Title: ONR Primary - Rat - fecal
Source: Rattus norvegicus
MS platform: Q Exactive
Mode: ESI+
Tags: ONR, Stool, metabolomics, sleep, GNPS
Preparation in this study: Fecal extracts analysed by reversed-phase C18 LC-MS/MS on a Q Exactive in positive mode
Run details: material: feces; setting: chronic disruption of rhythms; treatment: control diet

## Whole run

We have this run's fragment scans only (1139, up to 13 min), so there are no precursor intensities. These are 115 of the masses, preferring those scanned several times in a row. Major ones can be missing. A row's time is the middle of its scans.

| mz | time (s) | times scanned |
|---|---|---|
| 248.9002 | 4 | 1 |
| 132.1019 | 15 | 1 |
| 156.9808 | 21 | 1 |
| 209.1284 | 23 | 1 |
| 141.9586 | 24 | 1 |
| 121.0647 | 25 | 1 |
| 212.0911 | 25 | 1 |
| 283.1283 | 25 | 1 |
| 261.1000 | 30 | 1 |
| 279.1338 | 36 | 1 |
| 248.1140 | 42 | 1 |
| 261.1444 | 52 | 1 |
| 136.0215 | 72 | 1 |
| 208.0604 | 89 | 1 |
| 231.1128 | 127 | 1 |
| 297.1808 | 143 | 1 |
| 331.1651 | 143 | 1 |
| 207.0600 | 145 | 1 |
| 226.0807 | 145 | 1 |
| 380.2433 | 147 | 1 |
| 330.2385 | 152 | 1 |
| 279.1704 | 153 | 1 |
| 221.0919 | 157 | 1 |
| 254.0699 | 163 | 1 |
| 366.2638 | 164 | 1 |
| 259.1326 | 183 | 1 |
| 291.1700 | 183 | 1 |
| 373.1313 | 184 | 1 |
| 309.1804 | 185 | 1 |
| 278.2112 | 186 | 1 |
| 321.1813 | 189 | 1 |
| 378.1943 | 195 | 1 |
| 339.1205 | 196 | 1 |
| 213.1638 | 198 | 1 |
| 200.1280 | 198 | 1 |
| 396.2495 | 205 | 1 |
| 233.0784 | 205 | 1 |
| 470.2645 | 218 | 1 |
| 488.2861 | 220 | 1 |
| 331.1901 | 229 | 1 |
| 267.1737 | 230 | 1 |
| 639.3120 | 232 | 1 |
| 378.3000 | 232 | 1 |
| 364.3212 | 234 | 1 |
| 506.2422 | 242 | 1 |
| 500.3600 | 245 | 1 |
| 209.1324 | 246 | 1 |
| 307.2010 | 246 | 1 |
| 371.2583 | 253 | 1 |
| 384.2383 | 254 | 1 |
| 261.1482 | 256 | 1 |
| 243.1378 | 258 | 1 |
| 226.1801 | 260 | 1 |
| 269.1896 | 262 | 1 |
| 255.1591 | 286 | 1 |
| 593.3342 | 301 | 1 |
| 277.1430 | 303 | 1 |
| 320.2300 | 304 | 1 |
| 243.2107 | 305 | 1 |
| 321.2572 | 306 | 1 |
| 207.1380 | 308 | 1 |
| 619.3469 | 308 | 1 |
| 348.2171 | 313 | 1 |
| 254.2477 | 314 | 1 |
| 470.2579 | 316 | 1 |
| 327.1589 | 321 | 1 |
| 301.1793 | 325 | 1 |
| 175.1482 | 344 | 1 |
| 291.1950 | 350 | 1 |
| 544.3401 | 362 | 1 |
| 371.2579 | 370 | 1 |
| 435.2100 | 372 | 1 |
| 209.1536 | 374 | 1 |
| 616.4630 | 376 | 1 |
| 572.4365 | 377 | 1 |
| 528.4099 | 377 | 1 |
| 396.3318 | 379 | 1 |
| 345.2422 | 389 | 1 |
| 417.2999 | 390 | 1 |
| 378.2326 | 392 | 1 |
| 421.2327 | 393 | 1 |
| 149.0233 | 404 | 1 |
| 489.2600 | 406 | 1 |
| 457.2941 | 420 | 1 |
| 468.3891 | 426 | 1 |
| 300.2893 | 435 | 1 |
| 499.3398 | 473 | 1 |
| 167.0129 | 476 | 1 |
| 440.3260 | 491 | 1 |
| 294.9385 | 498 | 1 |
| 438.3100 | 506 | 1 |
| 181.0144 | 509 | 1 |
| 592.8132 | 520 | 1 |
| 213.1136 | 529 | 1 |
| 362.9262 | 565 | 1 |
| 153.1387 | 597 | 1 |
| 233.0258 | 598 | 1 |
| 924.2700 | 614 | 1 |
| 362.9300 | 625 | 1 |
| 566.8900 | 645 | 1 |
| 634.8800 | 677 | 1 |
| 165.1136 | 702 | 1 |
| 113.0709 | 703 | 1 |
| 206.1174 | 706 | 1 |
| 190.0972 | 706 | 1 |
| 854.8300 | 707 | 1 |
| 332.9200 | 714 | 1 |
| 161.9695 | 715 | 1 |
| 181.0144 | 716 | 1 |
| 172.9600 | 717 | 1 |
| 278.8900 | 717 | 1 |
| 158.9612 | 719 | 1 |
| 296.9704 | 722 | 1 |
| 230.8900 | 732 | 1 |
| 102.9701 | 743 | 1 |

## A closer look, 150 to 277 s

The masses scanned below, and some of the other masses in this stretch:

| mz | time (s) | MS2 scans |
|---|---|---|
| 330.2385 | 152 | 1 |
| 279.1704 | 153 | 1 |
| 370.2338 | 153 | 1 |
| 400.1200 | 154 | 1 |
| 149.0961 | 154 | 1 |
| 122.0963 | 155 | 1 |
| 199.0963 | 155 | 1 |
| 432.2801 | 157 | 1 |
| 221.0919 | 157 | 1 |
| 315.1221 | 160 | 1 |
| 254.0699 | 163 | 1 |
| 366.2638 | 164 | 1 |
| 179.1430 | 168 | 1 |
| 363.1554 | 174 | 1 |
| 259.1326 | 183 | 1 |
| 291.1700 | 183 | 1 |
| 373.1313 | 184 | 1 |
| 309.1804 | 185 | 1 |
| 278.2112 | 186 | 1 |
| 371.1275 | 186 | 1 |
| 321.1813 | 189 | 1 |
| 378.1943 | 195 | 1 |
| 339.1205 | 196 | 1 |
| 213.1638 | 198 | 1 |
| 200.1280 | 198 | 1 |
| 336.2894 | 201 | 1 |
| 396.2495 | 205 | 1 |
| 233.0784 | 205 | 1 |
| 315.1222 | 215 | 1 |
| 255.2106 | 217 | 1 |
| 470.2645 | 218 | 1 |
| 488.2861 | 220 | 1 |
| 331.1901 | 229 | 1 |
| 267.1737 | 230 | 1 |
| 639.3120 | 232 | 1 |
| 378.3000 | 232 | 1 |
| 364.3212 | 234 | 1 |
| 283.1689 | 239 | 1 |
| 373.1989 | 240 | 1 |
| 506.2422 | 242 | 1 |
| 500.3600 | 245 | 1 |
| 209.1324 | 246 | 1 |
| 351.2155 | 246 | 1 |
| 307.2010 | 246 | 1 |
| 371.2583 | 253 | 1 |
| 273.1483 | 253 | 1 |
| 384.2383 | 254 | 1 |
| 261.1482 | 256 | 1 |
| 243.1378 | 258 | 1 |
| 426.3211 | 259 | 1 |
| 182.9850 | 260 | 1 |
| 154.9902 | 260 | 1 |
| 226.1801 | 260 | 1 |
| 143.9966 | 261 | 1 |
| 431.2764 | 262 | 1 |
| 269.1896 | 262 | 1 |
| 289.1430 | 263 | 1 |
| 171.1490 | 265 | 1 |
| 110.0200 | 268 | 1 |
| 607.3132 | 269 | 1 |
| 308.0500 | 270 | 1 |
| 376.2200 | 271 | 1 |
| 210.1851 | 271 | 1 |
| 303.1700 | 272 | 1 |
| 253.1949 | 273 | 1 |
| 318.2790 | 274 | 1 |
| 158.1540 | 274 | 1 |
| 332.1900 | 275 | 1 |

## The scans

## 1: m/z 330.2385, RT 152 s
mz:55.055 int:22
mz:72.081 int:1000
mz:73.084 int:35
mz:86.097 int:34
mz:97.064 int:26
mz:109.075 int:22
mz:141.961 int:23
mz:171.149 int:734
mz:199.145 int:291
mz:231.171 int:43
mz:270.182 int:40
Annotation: C16H32N3O4+; most likely C16H31N3O4 as [M+H]+. No structure assigned.
Structure candidates for C16H31N3O4 [M+H]+, most likely first: Val-Val-Leu, CC(C)CC(NC(=O)C(NC(=O)C(N)C(C)C)C(C)C)C(=O)O (0.29); Val-Val-Ile, CCC(C)C(NC(=O)C(NC(=O)C(N)C(C)C)C(C)C)C(=O)O (0.18); something else (0.53)
Peak formulas, by exact mass: 72.081: C4H10N+; 171.149: C9H19N2O+; 199.145: C10H19N2O2+; 231.171: C11H23N2O3+; 270.182: C13H24N3O3+

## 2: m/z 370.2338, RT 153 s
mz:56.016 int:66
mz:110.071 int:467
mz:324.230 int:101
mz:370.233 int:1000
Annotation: Ion formula probably C18H32N3O5+. A better scan would help confirm this.
Peak formulas, by exact mass: 110.071: C5H8N3+; 370.233: C18H32N3O5+ precursor

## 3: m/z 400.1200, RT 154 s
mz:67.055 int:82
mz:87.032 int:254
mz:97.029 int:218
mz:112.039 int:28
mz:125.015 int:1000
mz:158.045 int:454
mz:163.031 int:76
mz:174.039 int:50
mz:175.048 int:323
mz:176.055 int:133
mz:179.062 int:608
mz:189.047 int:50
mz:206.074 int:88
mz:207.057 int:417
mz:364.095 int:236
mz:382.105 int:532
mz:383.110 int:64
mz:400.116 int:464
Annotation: Fragments with one fitting formula: 97.029 C5H5O2+, 67.055 C5H7+.

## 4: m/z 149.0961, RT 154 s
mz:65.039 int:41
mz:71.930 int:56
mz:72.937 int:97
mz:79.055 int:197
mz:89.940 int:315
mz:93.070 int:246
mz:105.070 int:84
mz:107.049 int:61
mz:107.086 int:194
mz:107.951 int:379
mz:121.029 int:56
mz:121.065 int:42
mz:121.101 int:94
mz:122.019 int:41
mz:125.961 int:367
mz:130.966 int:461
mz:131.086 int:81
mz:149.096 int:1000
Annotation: Ion formula C10H13O+; adduct and structure open.

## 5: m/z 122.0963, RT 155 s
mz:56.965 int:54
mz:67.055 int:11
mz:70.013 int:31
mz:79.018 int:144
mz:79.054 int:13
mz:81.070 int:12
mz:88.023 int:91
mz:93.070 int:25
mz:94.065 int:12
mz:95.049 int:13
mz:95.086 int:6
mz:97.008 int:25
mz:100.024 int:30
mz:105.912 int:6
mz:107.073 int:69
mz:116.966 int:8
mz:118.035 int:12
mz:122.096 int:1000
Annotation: C8H12N+; most likely C8H11N as [M+H]+. No structure assigned.

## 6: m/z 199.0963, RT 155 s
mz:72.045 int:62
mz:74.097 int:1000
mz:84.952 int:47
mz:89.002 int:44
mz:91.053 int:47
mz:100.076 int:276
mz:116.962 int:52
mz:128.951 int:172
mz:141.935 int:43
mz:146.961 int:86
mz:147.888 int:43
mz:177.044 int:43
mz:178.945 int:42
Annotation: Ion formula probably C10H15O4+. A better scan would help confirm this. Some main peaks are unassigned, so the spectrum may be mixed.

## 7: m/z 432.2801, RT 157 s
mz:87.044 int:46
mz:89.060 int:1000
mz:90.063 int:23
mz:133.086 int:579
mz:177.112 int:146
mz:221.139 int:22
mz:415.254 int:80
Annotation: [M+NH4]+ of C18H38O10, probably Nonaethylene glycol, OCCOCCOCCOCCOCCOCCOCCOCCOCCO.
Structure candidates for C18H38O10 [M+NH4]+, most likely first: Nonaethylene glycol, OCCOCCOCCOCCOCCOCCOCCOCCOCCO (0.88); something else (0.12)
Peak formulas, by exact mass: 87.044: C4H7O2+; 89.060: C4H9O2+ (*CCOCCO); 133.086: C6H13O3+ (*CCOCCOCCO); 177.112: C8H17O4+ (*CCOCCOCCOCCO); 415.254: C18H39O10+

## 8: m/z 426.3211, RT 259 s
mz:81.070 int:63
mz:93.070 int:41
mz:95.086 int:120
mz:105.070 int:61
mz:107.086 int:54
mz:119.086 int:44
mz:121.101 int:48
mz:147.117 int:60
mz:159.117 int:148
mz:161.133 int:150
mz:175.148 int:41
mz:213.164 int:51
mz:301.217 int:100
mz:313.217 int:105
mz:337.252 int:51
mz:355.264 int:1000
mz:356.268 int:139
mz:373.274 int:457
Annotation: [M+NH4]+ of C24H40O5, probably Muricholic acid, CC(CCC(=O)O)C1CCC2C3C(O)C(O)C4CC(O)CCC4(C)C3CCC12C.
Structure candidates for C24H40O5 [M+NH4]+, most likely first: Muricholic acid, CC(CCC(=O)O)C1CCC2C3C(O)C(O)C4CC(O)CCC4(C)C3CCC12C (0.70); CC(CCC(=O)O)C1CCC2C3C(O)CC4CC(O)CCC4(C)C3C(O)CC12C (0.05); something else (0.25)
Peak formulas, by exact mass: 81.070: C6H9+; 93.070: C7H9+; 95.086: C7H11+; 105.070: C8H9+; 107.086: C8H11+; 119.086: C9H11+; 121.101: C9H13+; 147.117: C11H15+; 159.117: C12H15+; 161.133: C12H17+; 175.148: C13H19+; 213.164: C16H21+; 313.217: C21H29O2+; 337.252: C24H33O+; 355.264: C24H35O2+; 373.274: C24H37O3+

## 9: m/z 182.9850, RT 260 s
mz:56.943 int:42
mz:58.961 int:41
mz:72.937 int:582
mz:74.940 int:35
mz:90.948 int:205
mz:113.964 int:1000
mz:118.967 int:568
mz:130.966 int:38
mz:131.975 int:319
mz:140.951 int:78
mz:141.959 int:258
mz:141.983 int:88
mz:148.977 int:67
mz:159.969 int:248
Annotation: Likely inorganic or metal-containing ion.

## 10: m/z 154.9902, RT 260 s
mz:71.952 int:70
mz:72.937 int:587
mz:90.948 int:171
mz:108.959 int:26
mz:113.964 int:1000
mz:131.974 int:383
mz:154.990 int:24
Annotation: Likely inorganic or metal-containing ion.

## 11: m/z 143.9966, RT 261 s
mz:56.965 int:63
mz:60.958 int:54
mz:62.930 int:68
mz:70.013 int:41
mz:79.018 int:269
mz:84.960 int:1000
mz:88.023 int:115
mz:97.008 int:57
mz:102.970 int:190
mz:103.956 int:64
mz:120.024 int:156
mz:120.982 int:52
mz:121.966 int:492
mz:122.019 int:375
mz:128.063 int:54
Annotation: Likely inorganic or metal-containing ion. A better scan would help confirm this.

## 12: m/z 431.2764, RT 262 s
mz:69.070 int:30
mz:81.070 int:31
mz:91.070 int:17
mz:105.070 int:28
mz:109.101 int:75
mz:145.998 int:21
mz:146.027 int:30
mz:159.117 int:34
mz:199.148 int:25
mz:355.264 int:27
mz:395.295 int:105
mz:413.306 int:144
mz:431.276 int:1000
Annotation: Appears at about the same time as scan 8, and together they fit one molecule, C24H40O5, as [M+NH4]+ there and [M+Na]+ here. So this ion is probably C24H40NaO5+.

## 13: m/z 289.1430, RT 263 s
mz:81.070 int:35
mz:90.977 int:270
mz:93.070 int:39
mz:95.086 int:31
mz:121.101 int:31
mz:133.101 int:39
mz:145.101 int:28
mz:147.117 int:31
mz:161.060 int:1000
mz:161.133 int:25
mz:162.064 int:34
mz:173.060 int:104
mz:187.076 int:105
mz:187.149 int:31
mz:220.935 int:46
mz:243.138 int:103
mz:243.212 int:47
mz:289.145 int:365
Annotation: [M+H]+ of C17H20O4; best candidate, uncertain: CC1(C(=O)O)CCCC2(C)c3ccc(O)cc3C(=O)CC12. Likely class: Prenol lipids.
Structure candidates for C17H20O4 [M+H]+, most likely first: CC1(C(=O)O)CCCC2(C)c3ccc(O)cc3C(=O)CC12 (0.62); CC1(C(=O)O)CCCC2(C)c3cc(O)ccc3C(=O)CC12 (in silico) (0.03); something else (0.35)
Peak formulas, by exact mass: 161.060: C10H9O2+; 173.060: C11H9O2+; 187.076: C12H11O2+; 243.138: C16H19O2+; 289.145: C17H21O4+ precursor

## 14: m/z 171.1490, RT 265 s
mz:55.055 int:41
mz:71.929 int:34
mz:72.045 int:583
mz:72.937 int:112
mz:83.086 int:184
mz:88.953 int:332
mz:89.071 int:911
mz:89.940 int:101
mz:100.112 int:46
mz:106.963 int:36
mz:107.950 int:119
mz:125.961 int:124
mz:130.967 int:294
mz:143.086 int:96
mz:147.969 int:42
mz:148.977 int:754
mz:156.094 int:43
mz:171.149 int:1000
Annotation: Ion formula C9H19N2O+; adduct and structure open.

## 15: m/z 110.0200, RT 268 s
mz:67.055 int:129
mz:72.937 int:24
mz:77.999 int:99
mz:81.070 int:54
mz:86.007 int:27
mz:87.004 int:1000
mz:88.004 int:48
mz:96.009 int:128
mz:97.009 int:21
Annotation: No annotation.

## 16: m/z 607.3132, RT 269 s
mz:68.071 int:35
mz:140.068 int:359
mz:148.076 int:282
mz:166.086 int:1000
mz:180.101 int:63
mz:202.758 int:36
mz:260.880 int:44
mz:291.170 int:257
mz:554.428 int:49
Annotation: C33H43N4O7+; most likely C33H42N4O7 as [M+H]+. No structure assigned. Likely class: Tetrapyrroles and derivatives. A better scan would help confirm this.
Peak formulas, by exact mass: 148.076: C9H10NO+; 166.086: C9H12NO2+; 180.101: C10H14NO2+; 291.170: C16H23N2O3+

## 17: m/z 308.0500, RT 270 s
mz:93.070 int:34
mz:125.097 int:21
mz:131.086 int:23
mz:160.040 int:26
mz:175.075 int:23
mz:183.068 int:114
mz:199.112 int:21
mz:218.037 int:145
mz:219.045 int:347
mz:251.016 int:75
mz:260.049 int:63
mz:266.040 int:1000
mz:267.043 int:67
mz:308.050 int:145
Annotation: Losses from the precursor: C2H2O to 266.040. Ranked ion formulas (unconfirmed): C15H15ClNO2S+, score 0.28.

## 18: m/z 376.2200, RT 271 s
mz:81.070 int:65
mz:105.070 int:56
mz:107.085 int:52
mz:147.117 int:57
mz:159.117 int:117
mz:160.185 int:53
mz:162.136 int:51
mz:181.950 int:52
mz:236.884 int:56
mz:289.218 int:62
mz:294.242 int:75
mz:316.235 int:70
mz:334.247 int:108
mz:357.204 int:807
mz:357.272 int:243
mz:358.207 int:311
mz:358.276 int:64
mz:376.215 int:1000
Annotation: Fragments with one fitting formula: 159.117 C12H15+, 147.117 C11H15+, 107.085 C8H11+, 105.070 C8H9+, 81.070 C6H9+.

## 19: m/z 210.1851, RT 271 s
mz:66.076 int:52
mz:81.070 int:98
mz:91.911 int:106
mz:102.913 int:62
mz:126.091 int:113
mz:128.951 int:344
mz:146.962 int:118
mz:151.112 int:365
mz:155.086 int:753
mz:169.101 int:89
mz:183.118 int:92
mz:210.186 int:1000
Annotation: Ion formula probably C13H24NO+. Another ion of the same compound would help confirm this.

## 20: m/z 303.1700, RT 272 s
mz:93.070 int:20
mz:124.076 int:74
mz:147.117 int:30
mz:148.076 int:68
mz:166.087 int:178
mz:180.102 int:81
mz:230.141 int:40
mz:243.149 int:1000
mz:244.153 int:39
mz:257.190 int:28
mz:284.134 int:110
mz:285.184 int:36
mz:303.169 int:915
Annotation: C17H23N2O3+; most likely C17H22N2O3 as [M+H]+. No structure assigned.
Structure candidates for C17H22N2O3 [M+H]+, most likely first: CCC1=C(C)C(=O)NC1=Cc1[nH]c(C)c(CCC(=O)O)c1C (0.15); C=CC1=C(C)C(Cc2[nH]cc(CCC(=O)OC)c2C)NC1=O (0.05); CCC1=C(C)C(=O)NC1=Cc1cc(C)c(CCCC(=O)O)[nH]1 (0.03); something else (0.77)
Peak formulas, by exact mass: 124.076: C7H10NO+; 148.076: C9H10NO+; 166.087: C9H12NO2+; 180.102: C10H14NO2+; 243.149: C15H19N2O+; 303.169: C17H23N2O3+ precursor

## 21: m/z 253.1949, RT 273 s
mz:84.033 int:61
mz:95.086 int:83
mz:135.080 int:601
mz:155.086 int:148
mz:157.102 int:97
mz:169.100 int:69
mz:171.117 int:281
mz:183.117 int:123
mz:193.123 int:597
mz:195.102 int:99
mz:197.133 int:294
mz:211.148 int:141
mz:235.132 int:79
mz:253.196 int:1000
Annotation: Ion formula probably C19H25+. A better scan would help confirm this.

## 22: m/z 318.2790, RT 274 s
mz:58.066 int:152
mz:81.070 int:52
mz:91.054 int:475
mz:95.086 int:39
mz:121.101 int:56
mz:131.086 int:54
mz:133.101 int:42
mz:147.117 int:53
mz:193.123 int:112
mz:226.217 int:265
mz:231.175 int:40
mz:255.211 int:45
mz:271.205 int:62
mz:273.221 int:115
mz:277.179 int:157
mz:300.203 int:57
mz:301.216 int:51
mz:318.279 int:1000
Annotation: C21H36NO+; most likely C21H36NO as [M]+. No structure assigned. A better scan would help confirm this.
Structure candidates for C21H36NO [M]+, most likely first: CC(=O)CCCCCCCCCC[N+](C)(C)Cc1ccccc1 (in silico) (0.21); something else (0.79)
Peak formulas, by exact mass: 58.066: C3H8N+; 81.070: C6H9+; 91.054: C7H7+; 95.086: C7H11+; 121.101: C9H13+; 131.086: C10H11+; 133.101: C10H13+; 147.117: C11H15+; 226.217: C14H28NO+; 231.175: C16H23O+; 255.211: C19H27+; 273.221: C19H29O+; 318.279: C21H36NO+ precursor

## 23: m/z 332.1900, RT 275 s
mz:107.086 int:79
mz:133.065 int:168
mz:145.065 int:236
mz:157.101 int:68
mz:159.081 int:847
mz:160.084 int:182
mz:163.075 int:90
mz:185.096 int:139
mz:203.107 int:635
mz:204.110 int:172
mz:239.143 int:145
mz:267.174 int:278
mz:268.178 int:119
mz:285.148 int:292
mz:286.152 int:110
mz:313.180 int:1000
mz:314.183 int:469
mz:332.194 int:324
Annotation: Likely calcium adduct ion: CaC18H30NO2+.

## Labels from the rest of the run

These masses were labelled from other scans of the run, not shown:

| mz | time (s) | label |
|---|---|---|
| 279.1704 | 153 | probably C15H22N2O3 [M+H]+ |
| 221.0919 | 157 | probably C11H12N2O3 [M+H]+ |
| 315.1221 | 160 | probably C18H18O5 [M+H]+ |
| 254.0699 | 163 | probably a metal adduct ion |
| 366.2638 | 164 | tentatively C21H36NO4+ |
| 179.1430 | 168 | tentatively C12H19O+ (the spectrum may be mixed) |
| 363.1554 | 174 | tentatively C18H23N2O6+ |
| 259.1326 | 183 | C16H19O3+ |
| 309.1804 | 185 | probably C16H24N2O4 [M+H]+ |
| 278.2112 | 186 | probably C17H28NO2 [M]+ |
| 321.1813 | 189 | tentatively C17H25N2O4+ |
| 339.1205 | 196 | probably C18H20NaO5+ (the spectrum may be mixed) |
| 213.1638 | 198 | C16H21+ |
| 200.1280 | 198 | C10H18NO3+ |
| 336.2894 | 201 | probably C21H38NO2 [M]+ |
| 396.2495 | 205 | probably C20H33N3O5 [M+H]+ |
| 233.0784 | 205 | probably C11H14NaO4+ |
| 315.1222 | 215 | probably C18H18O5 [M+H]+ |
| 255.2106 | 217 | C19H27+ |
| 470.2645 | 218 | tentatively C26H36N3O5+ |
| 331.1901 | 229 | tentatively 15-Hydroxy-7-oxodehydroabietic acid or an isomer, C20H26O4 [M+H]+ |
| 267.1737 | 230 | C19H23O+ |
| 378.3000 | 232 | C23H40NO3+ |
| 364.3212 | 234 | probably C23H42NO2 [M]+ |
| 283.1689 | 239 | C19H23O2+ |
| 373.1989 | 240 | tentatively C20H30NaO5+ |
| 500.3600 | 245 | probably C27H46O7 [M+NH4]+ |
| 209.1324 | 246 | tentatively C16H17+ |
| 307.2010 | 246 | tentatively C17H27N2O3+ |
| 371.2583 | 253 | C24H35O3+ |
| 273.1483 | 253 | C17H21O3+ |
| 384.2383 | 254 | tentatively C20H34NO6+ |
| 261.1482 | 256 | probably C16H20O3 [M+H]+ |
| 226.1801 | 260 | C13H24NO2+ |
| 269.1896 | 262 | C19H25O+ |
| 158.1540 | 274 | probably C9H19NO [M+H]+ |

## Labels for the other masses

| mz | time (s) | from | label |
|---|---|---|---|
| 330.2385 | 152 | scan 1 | probably C16H31N3O4 [M+H]+ |
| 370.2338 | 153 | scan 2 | tentatively C18H32N3O5+ |
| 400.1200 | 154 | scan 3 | unlabelled |
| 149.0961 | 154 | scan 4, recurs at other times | probably C10H13O+ (perhaps background, or a peak's tail) |
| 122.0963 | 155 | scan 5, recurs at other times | probably C8H11N [M+H]+ (perhaps background, or a peak's tail) |
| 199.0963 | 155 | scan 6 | tentatively C10H15O4+ (the spectrum may be mixed) |
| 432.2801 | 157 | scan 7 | likely Nonaethylene glycol, C18H38O10 [M+NH4]+, usually a lab contaminant |
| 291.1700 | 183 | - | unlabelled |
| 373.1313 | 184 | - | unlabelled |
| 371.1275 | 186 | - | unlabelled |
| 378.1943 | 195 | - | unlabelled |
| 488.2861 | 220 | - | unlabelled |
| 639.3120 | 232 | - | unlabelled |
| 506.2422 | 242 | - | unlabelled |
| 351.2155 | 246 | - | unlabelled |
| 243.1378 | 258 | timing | probably [M+H-H2O]+ of the molecule that gives 261.1482 (C16H20O3) |
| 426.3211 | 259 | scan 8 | likely Muricholic acid, C24H40O5 [M+NH4]+ |
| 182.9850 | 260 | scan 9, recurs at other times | probably an inorganic or metal-containing ion (perhaps background, or a peak's tail) |
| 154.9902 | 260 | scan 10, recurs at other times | probably an inorganic or metal-containing ion (perhaps background, or a peak's tail) |
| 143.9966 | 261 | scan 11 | probably an inorganic or metal-containing ion |
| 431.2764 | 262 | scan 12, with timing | probably [M+Na]+ of the molecule that gives 426.3211 (likely Muricholic acid) |
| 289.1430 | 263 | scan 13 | tentatively CC1(C(=O)O)CCCC2(C)c3ccc(O)cc3C(=O)CC12, C17H20O4 [M+H]+ |
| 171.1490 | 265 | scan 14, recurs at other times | probably C9H19N2O+ (perhaps background, or a peak's tail) |
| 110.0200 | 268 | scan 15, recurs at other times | unlabelled (perhaps background, or a peak's tail) |
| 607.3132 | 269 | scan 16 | probably C33H42N4O7 [M+H]+ |
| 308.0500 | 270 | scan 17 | unlabelled |
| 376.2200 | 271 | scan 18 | unlabelled |
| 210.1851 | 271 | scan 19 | tentatively C13H24NO+ |
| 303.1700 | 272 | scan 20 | probably C17H22N2O3 [M+H]+ |
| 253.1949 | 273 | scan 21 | tentatively C19H25+ |
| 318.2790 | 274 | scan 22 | probably C21H36NO [M]+ |
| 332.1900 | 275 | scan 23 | probably a calcium adduct ion |

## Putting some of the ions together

- At 256 s, 2 masses probably come from one molecule, C16H20O3: 261.1482 [M+H]+ and 243.1378 [M+H-H2O]+.
- At 259 s, 2 masses probably come from one molecule, likely Muricholic acid (C24H40O5): 426.3211 [M+NH4]+ and 431.2764 [M+Na]+.